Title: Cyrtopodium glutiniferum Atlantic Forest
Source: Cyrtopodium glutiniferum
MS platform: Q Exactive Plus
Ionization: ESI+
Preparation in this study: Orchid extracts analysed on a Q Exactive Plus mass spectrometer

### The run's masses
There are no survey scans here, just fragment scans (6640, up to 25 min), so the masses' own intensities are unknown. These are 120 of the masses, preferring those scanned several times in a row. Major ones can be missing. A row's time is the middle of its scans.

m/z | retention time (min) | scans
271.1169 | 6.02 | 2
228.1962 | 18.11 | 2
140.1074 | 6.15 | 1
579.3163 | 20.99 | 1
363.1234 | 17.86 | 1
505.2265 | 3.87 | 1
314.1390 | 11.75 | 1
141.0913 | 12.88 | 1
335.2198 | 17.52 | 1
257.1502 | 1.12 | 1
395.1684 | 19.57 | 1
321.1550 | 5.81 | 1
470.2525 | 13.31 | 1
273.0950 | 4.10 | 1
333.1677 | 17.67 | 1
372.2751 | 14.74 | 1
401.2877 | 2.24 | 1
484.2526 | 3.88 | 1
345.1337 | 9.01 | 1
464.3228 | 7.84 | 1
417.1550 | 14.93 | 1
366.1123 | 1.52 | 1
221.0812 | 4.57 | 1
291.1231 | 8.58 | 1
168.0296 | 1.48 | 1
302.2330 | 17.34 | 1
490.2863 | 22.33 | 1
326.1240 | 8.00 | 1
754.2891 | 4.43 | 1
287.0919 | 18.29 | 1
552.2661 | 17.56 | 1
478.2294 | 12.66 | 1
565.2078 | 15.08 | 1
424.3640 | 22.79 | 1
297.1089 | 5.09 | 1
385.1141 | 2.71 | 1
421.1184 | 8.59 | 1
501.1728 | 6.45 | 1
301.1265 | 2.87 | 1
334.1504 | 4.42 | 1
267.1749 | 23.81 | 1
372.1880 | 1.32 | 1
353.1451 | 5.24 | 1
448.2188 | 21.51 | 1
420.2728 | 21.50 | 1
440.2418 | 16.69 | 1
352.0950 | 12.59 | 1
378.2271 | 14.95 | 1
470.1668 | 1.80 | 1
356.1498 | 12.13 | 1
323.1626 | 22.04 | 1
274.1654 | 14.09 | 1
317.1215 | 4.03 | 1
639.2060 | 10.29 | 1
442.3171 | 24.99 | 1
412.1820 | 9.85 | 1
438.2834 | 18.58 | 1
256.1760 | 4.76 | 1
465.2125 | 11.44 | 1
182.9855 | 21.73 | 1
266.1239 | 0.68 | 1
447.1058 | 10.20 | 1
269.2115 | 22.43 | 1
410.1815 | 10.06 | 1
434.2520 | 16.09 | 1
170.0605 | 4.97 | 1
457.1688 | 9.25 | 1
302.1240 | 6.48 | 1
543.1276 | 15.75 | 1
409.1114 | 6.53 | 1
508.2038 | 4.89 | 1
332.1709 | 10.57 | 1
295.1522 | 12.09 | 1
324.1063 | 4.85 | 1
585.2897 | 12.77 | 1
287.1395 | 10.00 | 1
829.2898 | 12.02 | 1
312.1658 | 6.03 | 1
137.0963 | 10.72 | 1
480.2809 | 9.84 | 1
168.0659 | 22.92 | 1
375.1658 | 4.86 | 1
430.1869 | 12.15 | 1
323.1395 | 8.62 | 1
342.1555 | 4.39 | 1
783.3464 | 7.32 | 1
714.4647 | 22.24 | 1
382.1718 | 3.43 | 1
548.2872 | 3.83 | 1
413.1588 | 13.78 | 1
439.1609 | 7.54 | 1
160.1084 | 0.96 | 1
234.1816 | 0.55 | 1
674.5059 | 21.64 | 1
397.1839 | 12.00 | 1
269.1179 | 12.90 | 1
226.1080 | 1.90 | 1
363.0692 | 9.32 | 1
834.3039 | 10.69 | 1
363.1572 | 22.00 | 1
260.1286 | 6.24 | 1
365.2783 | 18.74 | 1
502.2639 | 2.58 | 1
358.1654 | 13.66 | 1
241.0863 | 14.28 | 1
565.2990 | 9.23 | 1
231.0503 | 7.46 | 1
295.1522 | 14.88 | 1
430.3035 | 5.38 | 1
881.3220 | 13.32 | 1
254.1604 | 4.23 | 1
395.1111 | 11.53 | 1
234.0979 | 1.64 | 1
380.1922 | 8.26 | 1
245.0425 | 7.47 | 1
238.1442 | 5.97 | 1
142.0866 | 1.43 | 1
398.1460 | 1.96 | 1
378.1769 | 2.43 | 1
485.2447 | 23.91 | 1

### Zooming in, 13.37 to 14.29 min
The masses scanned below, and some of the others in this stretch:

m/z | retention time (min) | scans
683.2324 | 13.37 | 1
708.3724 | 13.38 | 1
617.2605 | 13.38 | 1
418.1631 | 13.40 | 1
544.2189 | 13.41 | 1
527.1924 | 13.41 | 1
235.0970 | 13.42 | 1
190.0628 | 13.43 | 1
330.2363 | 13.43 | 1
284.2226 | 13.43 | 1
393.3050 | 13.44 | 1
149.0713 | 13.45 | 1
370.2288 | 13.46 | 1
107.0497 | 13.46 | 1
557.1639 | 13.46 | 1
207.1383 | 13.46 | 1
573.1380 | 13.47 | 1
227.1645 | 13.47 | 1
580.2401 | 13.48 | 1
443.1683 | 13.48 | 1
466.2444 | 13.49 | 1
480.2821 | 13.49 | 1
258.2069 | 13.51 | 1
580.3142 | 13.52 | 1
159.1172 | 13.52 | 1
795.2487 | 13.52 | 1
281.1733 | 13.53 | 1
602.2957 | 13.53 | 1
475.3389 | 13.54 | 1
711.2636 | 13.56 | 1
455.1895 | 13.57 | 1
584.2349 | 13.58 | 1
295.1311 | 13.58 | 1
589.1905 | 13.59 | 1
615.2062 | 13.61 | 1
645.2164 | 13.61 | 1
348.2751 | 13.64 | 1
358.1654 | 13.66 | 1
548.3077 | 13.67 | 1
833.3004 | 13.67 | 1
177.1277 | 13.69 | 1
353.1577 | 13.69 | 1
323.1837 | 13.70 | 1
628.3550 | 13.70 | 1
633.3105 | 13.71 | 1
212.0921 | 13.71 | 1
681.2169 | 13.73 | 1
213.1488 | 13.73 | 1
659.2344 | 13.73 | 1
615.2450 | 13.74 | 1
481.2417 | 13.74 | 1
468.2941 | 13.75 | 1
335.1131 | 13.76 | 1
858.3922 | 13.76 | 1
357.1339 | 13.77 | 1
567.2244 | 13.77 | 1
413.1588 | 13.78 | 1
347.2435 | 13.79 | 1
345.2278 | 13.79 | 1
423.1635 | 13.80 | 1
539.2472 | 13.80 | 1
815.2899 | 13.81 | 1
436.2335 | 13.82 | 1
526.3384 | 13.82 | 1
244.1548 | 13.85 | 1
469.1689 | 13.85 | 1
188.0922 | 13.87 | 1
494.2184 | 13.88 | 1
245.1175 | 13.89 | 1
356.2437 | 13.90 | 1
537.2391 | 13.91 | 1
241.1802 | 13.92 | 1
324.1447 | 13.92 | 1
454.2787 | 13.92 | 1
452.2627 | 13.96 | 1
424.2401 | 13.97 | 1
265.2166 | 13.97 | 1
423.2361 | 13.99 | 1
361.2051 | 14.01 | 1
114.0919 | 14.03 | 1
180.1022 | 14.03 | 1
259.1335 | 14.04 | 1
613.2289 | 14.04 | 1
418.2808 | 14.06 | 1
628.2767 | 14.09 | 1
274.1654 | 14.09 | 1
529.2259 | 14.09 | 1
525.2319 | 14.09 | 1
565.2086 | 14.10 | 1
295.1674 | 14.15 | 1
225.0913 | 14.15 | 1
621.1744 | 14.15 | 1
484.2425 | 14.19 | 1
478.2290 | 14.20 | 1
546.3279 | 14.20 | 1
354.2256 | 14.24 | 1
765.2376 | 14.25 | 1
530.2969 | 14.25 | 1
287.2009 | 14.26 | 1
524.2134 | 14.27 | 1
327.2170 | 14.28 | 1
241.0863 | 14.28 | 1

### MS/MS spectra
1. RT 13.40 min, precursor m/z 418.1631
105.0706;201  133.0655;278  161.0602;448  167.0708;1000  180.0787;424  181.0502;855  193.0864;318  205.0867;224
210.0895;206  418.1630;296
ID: By mass alone: 105.0706 C8H9+.

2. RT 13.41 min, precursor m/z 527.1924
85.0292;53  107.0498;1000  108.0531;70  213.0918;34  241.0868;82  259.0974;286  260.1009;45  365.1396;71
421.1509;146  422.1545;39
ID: Ion C28H31O10+, likely [M+H]+ of C28H30O10; structure open.
Peak assignments:
85.0292 C4H5O2+
107.0498 C7H7O+
241.0868 C15H13O3+
259.0974 C15H15O4+
365.1396 C22H21O5+
421.1509 C21H25O9+

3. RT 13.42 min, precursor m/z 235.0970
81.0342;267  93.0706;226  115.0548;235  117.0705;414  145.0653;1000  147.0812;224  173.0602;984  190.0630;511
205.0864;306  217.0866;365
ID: The ion is C13H15O4+.
Peak assignments:
81.0342 C5H5O+
93.0706 C7H9+
115.0548 C9H7+
117.0705 C9H9+
145.0653 C10H9O+ (loss of C3H6O3)
147.0812 C10H11O+ (loss of C3H4O3)
173.0602 C11H9O2+ (loss of C2H6O2)
190.0630 C11H10O3+•
205.0864 C12H13O3+ (loss of CH2O)
217.0866 C13H13O3+ (loss of H2O)

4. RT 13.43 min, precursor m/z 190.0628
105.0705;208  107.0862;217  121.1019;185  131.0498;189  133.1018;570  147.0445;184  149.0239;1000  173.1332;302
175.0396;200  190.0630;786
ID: By mass alone: 107.0862 C8H11+.

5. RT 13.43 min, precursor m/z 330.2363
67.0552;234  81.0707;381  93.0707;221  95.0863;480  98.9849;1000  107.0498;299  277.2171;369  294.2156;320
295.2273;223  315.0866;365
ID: The ion is C18H33O5+. The selected precursor is its M+1 isotope peak.

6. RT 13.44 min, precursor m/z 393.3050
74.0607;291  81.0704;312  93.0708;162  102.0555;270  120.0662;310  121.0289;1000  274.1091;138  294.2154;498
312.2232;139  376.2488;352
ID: By mass alone: 120.0662 C4H10NO3+, 102.0555 C4H8NO2+, 93.0708 C7H9+, 81.0704 C6H9+, 74.0607 C3H8NO+.

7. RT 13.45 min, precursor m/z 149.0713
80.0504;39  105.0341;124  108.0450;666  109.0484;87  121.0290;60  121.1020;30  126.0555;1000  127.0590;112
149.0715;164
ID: Tentative composition C8H9N2O+.

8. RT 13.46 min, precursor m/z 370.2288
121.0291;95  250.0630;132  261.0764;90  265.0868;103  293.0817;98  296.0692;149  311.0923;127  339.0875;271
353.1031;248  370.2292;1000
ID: No annotation.

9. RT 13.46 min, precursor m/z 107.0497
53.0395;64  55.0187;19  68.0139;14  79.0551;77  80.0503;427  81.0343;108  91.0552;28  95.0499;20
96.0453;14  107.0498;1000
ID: The ion is C7H7O+.

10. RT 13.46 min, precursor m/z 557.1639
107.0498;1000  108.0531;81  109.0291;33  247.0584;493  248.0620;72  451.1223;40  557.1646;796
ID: Tentatively CC(=O)OCC1OC(Oc2ccc(COC(=O)C(O)(CC(=O)O)Cc3ccccc3)cc2)C(O)C(O)C1O or a related isomer (C26H30O12, [M+Na]+).
Peak assignments:
107.0498 C7H7O+
247.0584 C11H12NaO5+
451.1223 C19H24NaO11+
557.1646 C26H30NaO12+ (precursor)

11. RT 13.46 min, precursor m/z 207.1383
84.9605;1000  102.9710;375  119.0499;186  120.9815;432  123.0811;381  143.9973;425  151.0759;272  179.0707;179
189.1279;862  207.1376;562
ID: The ion is C13H19O2+.

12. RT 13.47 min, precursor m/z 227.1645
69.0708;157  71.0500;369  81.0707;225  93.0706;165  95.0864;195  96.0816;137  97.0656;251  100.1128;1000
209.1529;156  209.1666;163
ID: Ion C13H23O3+, likely [M+H]+ of C13H22O3; structure open.
Peak assignments:
69.0708 C5H9+
71.0500 C4H7O+
81.0707 C6H9+
93.0706 C7H9+
95.0864 C7H11+
97.0656 C6H9O+

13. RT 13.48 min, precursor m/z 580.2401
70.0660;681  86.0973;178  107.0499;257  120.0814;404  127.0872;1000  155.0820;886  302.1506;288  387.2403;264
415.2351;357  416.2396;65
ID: By mass alone: 155.0820 C7H11N2O2+, 127.0872 C6H11N2O+, 120.0814 C8H10N+, 107.0499 C7H7O+, 86.0973 C5H12N+. Commonly read as 120.0814 (phenylalanine immonium), 86.0973 (leucine or isoleucine immonium), though other structures fit.

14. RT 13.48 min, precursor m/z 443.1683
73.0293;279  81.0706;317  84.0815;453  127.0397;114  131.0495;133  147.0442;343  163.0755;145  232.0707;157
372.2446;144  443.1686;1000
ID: By mass alone: 131.0495 C9H7O+, 127.0397 C6H7O3+, 84.0815 C5H10N+, 81.0706 C6H9+, 73.0293 C3H5O2+. Commonly read as 84.0815 (lysine or pipecolate immonium), though other structures fit.

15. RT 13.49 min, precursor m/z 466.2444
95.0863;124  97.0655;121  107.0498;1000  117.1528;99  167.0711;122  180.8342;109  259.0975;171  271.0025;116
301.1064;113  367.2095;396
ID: Tentative composition C24H36NO8+.
Peak assignments:
95.0863 C7H11+
97.0655 C6H9O+
107.0498 C7H7O+
167.0711 C9H11O3+
259.0975 C15H15O4+

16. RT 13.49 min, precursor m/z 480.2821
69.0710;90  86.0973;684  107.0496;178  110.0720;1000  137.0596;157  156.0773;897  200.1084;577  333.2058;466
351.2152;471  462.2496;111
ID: By mass alone: 156.0773 C6H10N3O2+, 110.0720 C5H8N3+, 107.0496 C7H7O+, 86.0973 C5H12N+. Commonly read as 110.0720 (histidine immonium), 86.0973 (leucine or isoleucine immonium), though other structures fit.

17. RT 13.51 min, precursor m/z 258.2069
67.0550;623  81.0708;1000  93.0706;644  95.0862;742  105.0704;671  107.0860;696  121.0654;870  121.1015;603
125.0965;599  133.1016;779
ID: The ion is C14H28NO3+.
Peak assignments:
67.0550 C5H7+
81.0708 C6H9+
93.0706 C7H9+
95.0862 C7H11+
105.0704 C8H9+
107.0860 C8H11+
121.0654 C8H9O+
121.1015 C9H13+
125.0965 C8H13O+
133.1016 C10H13+

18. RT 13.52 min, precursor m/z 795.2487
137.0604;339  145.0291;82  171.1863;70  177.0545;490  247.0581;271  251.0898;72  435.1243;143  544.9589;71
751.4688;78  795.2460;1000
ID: By mass alone: 171.1863 C10H23N2+, 137.0604 C8H9O2+.

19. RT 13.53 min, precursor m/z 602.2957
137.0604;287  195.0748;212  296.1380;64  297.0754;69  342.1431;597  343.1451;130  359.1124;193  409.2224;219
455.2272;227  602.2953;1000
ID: Ion C31H41N5NaO6+, likely [M+Na]+ of C31H41N5O6; structure open.
Peak assignments:
137.0604 C8H9O2+
195.0748 C7H12N2NaO3+
296.1380 C15H19N3NaO2+
342.1431 C13H20N5O6+
359.1124 C18H16N4NaO3+
409.2224 C21H30N4NaO3+
602.2953 C31H41N5NaO6+ (precursor)

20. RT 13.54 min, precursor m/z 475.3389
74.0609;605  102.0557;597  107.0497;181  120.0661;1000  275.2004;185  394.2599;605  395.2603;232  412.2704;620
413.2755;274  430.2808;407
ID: Ion C24H47N2O7+, likely [M+NH4]+ of C24H43NO7; structure open.
Peak assignments:
74.0609 C3H8NO+
102.0557 C4H8NO2+
107.0497 C7H7O+
120.0661 C4H10NO3+
394.2599 C22H36NO5+
412.2704 C22H38NO6+

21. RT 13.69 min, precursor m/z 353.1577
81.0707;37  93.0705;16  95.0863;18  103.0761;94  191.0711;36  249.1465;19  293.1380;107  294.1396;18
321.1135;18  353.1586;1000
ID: Ion C16H26NaO7+, likely [M+Na]+ of C16H26O7; structure open.
Peak assignments:
81.0707 C6H9+
93.0705 C7H9+
95.0863 C7H11+
103.0761 C5H11O2+
191.0711 C11H11O3+
249.1465 C13H22NaO3+
293.1380 C14H22NaO5+ (loss of C2H4O2)
353.1586 C16H26NaO7+ (precursor)

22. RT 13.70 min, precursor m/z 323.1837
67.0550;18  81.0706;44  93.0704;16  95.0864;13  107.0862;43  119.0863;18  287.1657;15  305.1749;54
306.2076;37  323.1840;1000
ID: Ion C16H28NaO5+, likely [M+Na]+ of C16H28O5; structure open.
Peak assignments:
67.0550 C5H7+
81.0706 C6H9+
93.0704 C7H9+
95.0864 C7H11+
107.0862 C8H11+
119.0863 C9H11+
305.1749 C16H26NaO4+ (loss of H2O)
323.1840 C16H28NaO5+ (precursor)

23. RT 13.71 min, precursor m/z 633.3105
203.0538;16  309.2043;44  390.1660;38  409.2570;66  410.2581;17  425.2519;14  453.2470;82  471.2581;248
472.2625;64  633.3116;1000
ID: Ion C28H50NaO14+, likely [M+Na]+ of C28H50O14; structure open.
Peak assignments:
203.0538 C6H12NaO6+
309.2043 C16H30NaO4+
409.2570 C21H38NaO6+
425.2519 C21H38NaO7+
453.2470 C22H38NaO8+
471.2581 C22H40NaO9+
633.3116 C28H50NaO14+ (precursor)

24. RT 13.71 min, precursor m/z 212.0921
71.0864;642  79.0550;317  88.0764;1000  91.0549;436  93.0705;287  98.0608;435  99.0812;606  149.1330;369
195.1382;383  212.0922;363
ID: Ion C10H14NO4+, likely [M+H]+ of C10H13NO4; structure open.
Peak assignments:
71.0864 C5H11+
79.0550 C6H7+
88.0764 C4H10NO+
91.0549 C7H7+
93.0705 C7H9+
98.0608 C5H8NO+
99.0812 C6H11O+
212.0922 C10H14NO4+ (precursor)

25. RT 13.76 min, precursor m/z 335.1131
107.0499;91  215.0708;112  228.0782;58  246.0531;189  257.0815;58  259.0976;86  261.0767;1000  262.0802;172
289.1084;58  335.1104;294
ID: The ion is C17H19O7+.
Peak assignments:
107.0499 C7H7O+
215.0708 C13H11O3+
246.0531 C13H10O5+•
257.0815 C15H13O4+ (loss of C2H6O3)
259.0976 C15H15O4+ (loss of C2H4O3)
261.0767 C14H13O5+ (loss of C3H6O2)
289.1084 C16H17O5+ (loss of CH2O2)
335.1104 C17H19O7+ (precursor)

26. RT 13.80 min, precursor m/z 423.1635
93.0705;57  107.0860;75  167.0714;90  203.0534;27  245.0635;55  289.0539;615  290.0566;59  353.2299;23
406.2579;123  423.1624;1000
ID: Ion C19H28NaO9+, likely [M+Na]+ of C19H28O9; structure open. Class: Prenol lipids.
Peak assignments:
93.0705 C7H9+
107.0860 C8H11+
167.0714 C9H11O3+
203.0534 C6H12NaO6+
245.0635 C8H14NaO7+
289.0539 C9H14NaO9+
423.1624 C19H28NaO9+ (precursor)

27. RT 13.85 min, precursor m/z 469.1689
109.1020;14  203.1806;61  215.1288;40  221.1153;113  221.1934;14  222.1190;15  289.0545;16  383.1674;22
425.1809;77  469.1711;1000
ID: Ion C20H30NaO11+, likely [M+Na]+ of C20H30O11; structure open.
Peak assignments:
109.1020 C8H13+
203.1806 C15H23+
215.1288 C11H19O4+
221.1153 C11H18NaO3+
289.0545 C9H14NaO9+
425.1809 C19H30NaO9+ (loss of CO2)
469.1711 C20H30NaO11+ (precursor)

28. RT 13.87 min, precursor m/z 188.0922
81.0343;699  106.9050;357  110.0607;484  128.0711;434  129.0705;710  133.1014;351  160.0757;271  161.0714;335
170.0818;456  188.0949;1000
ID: Losses from the precursor: H2O to 170.0818, C2H4O2 to 128.0711. By mass alone: 170.0818 C8H12NO3+, 128.0711 C6H10NO2+, 110.0607 C6H8NO+, 81.0343 C5H5O+.

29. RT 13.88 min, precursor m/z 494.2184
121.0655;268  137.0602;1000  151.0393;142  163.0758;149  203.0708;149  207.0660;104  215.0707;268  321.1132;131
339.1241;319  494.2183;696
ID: The ion is C28H32NO7+.
Peak assignments:
121.0655 C8H9O+
137.0602 C8H9O2+
151.0393 C8H7O3+
163.0758 C10H11O2+
203.0708 C12H11O3+
207.0660 C11H11O4+
215.0707 C13H11O3+
321.1132 C20H17O4+
339.1241 C20H19O5+
494.2183 C28H32NO7+ (precursor)

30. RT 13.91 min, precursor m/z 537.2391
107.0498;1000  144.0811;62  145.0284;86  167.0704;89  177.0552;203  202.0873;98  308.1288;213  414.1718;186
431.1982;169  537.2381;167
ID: Ion C33H33N2O5+, likely [M+H]+ of C33H32N2O5; structure open.
Peak assignments:
107.0498 C7H7O+
144.0811 C10H10N+
145.0284 C9H5O2+
167.0704 C9H11O3+
177.0552 C10H9O3+
202.0873 C12H12NO2+
308.1288 C19H18NO3+
414.1718 C26H24NO4+
431.1982 C26H27N2O4+
537.2381 C33H33N2O5+ (precursor)

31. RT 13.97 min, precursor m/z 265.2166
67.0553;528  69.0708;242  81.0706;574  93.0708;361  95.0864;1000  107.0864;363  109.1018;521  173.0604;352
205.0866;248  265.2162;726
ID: The ion is C17H29O2+.
Peak assignments:
67.0553 C5H7+
69.0708 C5H9+
81.0706 C6H9+
93.0708 C7H9+
95.0864 C7H11+
107.0864 C8H11+
109.1018 C8H13+
265.2162 C17H29O2+ (precursor)

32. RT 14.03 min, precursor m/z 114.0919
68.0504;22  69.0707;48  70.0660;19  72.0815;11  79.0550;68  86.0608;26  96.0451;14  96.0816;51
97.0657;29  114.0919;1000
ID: Ion C6H12NO+, likely [M+H]+ of C6H11NO; structure open.
Chance of each structure for C6H11NO [M+H]+:
Caprolactam, OC1=NCCCCC1: 0.34
other: 0.66
Peak assignments:
68.0504 C4H6N+ (loss of C2H6O)
69.0707 C5H9+ (loss of CH3NO)
70.0660 C4H8N+ (loss of C2H4O)
72.0815 C4H10N+ (loss of C2H2O)
79.0550 C6H7+ (loss of H2O + NH3)
86.0608 C4H8NO+ (loss of C2H4)
96.0816 C6H10N+ (loss of H2O)
97.0657 C6H9O+ (loss of NH3)
114.0919 C6H12NO+ (precursor)

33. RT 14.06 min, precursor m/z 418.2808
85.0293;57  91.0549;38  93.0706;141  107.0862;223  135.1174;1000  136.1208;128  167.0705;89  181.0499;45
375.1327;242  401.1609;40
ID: Tentative composition C21H40NO7+.
Chance of each structure for C21H36O7 [M+NH4]+:
C=CC(C)(CCC=C(C)C(O)CC=C(C)C)OC1OC(CO)C(O)C(O)C1O: 0.14
C=CC(C)(O)CCC=C(C)CCC=C(C)COC1OC(CO)C(O)C(O)C1O: 0.03
other: 0.83
Peak assignments:
85.0293 C4H5O2+
93.0706 C7H9+
107.0862 C8H11+
135.1174 C10H15+
167.0705 C9H11O3+
181.0499 C9H9O4+

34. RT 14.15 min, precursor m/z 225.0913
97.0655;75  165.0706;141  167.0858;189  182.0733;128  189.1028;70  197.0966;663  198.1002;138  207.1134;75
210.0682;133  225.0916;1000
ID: The ion is C15H13O2+.
Peak assignments:
165.0706 C13H9+ (loss of C2H4O2)
167.0858 C13H11+ (loss of C2H2O2)
182.0733 C13H10O+•
197.0966 C14H13O+ (loss of CO)
210.0682 C14H10O2+•
225.0916 C15H13O2+ (precursor)

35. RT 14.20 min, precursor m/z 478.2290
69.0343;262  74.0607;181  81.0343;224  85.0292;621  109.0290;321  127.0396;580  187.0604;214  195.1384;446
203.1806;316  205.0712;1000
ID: Ion C21H36NO11+, likely [M+NH4]+ of C21H32O11; structure open.
Peak assignments:
69.0343 C4H5O+
81.0343 C5H5O+
85.0292 C4H5O2+
109.0290 C6H5O2+
127.0396 C6H7O3+
187.0604 C8H11O5+
195.1384 C12H19O2+
203.1806 C15H23+
205.0712 C8H13O6+

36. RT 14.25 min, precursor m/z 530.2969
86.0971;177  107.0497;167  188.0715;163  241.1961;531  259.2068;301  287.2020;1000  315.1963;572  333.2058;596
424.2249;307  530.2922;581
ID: Ion C26H44NO10+, likely [M+NH4]+ of C26H40O10; structure open.
Peak assignments:
107.0497 C7H7O+
188.0715 C11H10NO2+
241.1961 C18H25+
259.2068 C18H27O+
287.2020 C19H27O2+

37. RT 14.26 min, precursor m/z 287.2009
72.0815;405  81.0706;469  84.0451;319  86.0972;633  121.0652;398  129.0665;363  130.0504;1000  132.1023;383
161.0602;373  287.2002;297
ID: By mass alone: 121.0652 C8H9O+, 86.0972 C5H12N+, 84.0451 C4H6NO+, 81.0706 C6H9+, 72.0815 C4H10N+. Commonly read as 86.0972 (leucine or isoleucine immonium), 84.0451 (glutamate or glutamine fragment), though other structures fit.

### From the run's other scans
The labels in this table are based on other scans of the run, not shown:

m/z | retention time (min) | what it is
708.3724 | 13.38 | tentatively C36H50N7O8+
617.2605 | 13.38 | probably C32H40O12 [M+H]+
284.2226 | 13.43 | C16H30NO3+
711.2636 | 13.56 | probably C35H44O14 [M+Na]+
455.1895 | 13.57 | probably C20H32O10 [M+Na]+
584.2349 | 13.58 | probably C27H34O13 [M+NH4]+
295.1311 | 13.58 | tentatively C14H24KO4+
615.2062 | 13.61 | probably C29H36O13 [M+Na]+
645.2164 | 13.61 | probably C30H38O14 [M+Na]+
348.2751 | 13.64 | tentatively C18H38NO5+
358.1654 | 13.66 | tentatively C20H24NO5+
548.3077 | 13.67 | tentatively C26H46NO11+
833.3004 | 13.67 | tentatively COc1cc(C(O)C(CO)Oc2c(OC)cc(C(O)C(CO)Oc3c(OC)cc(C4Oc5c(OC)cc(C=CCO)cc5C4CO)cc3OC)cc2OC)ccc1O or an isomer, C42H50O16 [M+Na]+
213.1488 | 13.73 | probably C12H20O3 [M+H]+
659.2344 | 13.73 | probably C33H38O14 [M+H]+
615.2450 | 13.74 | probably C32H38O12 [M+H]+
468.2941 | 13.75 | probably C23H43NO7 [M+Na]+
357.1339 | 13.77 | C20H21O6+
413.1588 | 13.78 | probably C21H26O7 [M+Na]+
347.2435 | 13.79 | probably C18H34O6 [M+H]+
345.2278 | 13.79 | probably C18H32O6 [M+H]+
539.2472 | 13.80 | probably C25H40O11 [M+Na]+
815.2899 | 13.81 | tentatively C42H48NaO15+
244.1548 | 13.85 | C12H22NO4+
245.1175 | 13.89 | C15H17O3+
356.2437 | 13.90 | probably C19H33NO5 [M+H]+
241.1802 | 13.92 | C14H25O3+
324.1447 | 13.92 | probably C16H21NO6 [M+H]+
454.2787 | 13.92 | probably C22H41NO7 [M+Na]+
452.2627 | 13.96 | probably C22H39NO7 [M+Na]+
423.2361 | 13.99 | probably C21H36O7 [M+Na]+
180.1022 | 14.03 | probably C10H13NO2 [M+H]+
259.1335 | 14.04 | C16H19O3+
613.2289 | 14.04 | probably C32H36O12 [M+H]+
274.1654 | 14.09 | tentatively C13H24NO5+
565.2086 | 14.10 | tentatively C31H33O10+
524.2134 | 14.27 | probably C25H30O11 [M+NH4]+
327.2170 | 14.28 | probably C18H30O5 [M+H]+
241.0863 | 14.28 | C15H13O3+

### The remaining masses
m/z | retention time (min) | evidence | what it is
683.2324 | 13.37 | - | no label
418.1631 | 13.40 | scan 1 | no label
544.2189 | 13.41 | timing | probably [M+NH4]+ of the molecule that gives 527.1924 (C28H30O10)
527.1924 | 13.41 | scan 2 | probably C28H30O10 [M+H]+
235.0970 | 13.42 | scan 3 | C13H15O4+
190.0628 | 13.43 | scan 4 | no label
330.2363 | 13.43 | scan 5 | perhaps an isotope peak of C18H33O5+
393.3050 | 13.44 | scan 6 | no label
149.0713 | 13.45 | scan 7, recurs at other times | tentatively C8H9N2O+ (perhaps background, or a peak's tail)
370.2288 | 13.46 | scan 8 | no label
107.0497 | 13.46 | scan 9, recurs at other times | probably C7H7O+ (perhaps background, or a peak's tail)
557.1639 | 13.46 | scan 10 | tentatively CC(=O)OCC1OC(Oc2ccc(COC(=O)C(O)(CC(=O)O)Cc3ccccc3)cc2)C(O)C(O)C1O or an isomer, C26H30O12 [M+Na]+
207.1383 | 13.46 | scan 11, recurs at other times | probably C13H19O2+ (perhaps background, or a peak's tail)
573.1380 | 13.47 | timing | probably [M+K]+ of the molecule that gives 557.1639 (C26H30O12)
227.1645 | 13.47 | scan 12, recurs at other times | probably C13H22O3 [M+H]+ (perhaps background, or a peak's tail)
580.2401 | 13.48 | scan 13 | no label
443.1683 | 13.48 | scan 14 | no label
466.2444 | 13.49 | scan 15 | tentatively C24H36NO8+
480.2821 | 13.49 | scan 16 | no label
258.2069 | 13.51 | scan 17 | C14H28NO3+
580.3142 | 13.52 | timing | probably [M+H]+ of the molecule that gives 602.2957 (C31H41N5O6)
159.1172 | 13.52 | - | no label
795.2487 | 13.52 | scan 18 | no label
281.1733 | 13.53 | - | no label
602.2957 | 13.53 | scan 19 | probably C31H41N5O6 [M+Na]+
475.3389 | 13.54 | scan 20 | probably C24H43NO7 [M+NH4]+
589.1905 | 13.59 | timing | probably [M+Na]+ of the molecule that gives 584.2349 (C27H34O13)
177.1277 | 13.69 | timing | probably [M+H-2H2O]+ of the molecule that gives 213.1488 (C12H20O3)
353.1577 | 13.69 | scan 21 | probably C16H26O7 [M+Na]+
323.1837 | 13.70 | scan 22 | probably C16H28O5 [M+Na]+
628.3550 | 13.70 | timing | probably [M+NH4]+ of the molecule that gives 633.3105 (C28H50O14)
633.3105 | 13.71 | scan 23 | probably C28H50O14 [M+Na]+
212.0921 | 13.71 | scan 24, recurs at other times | probably C10H13NO4 [M+H]+ (perhaps background, or a peak's tail)
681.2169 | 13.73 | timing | probably [M+Na]+ of the molecule that gives 659.2344 (C33H38O14)
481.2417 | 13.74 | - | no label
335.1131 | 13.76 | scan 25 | C17H19O7+
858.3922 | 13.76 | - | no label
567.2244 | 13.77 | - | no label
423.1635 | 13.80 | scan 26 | probably C19H28O9 [M+Na]+
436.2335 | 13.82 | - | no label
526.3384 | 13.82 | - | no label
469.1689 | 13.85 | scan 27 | probably C20H30O11 [M+Na]+
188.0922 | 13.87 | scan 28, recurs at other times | no label (perhaps background, or a peak's tail)
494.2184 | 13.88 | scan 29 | C28H32NO7+
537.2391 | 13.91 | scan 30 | probably C33H32N2O5 [M+H]+
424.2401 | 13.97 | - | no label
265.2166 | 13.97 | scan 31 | C17H29O2+
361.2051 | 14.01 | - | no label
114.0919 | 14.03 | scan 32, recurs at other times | probably C6H11NO [M+H]+ (perhaps background, or a peak's tail)
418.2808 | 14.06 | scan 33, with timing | probably [M+NH4]+ of the molecule that gives 423.2361 (C21H36O7)
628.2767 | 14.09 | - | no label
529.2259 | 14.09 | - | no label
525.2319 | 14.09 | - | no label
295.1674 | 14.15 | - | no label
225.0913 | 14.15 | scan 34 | C15H13O2+
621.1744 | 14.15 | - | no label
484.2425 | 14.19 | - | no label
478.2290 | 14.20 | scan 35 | probably C21H32O11 [M+NH4]+
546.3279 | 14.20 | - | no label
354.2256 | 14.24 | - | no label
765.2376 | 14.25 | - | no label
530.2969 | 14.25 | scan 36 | probably C26H40O10 [M+NH4]+
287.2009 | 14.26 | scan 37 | no label

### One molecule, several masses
- At 13.41 min, 2 masses probably come from one molecule, C28H30O10: 527.1924 [M+H]+ and 544.2189 [M+NH4]+.
- At 13.46 min, 2 masses probably come from one molecule, tentatively CC(=O)OCC1OC(Oc2ccc(COC(=O)C(O)(CC(=O)O)Cc3ccccc3)cc2)C(O)C(O)C1O or an isomer (C26H30O12): 557.1639 [M+Na]+ and 573.1380 [M+K]+.
- At 13.53 min, 2 masses probably come from one molecule, C31H41N5O6: 602.2957 [M+Na]+ and 580.3142 [M+H]+.
- At 13.58 min, 2 masses probably come from one molecule, C27H34O13: 584.2349 [M+NH4]+ and 589.1905 [M+Na]+.
- At 13.71 min, 2 masses probably come from one molecule, C28H50O14: 633.3105 [M+Na]+ and 628.3550 [M+NH4]+.
- At 13.73 min, 2 masses probably come from one molecule, C12H20O3: 213.1488 [M+H]+ and 177.1277 [M+H-2H2O]+.
- At 13.73 min, 2 masses probably come from one molecule, C33H38O14: 659.2344 [M+H]+ and 681.2169 [M+Na]+.
- At 13.99 min, 2 masses probably come from one molecule, C21H36O7: 423.2361 [M+Na]+ and 418.2808 [M+NH4]+.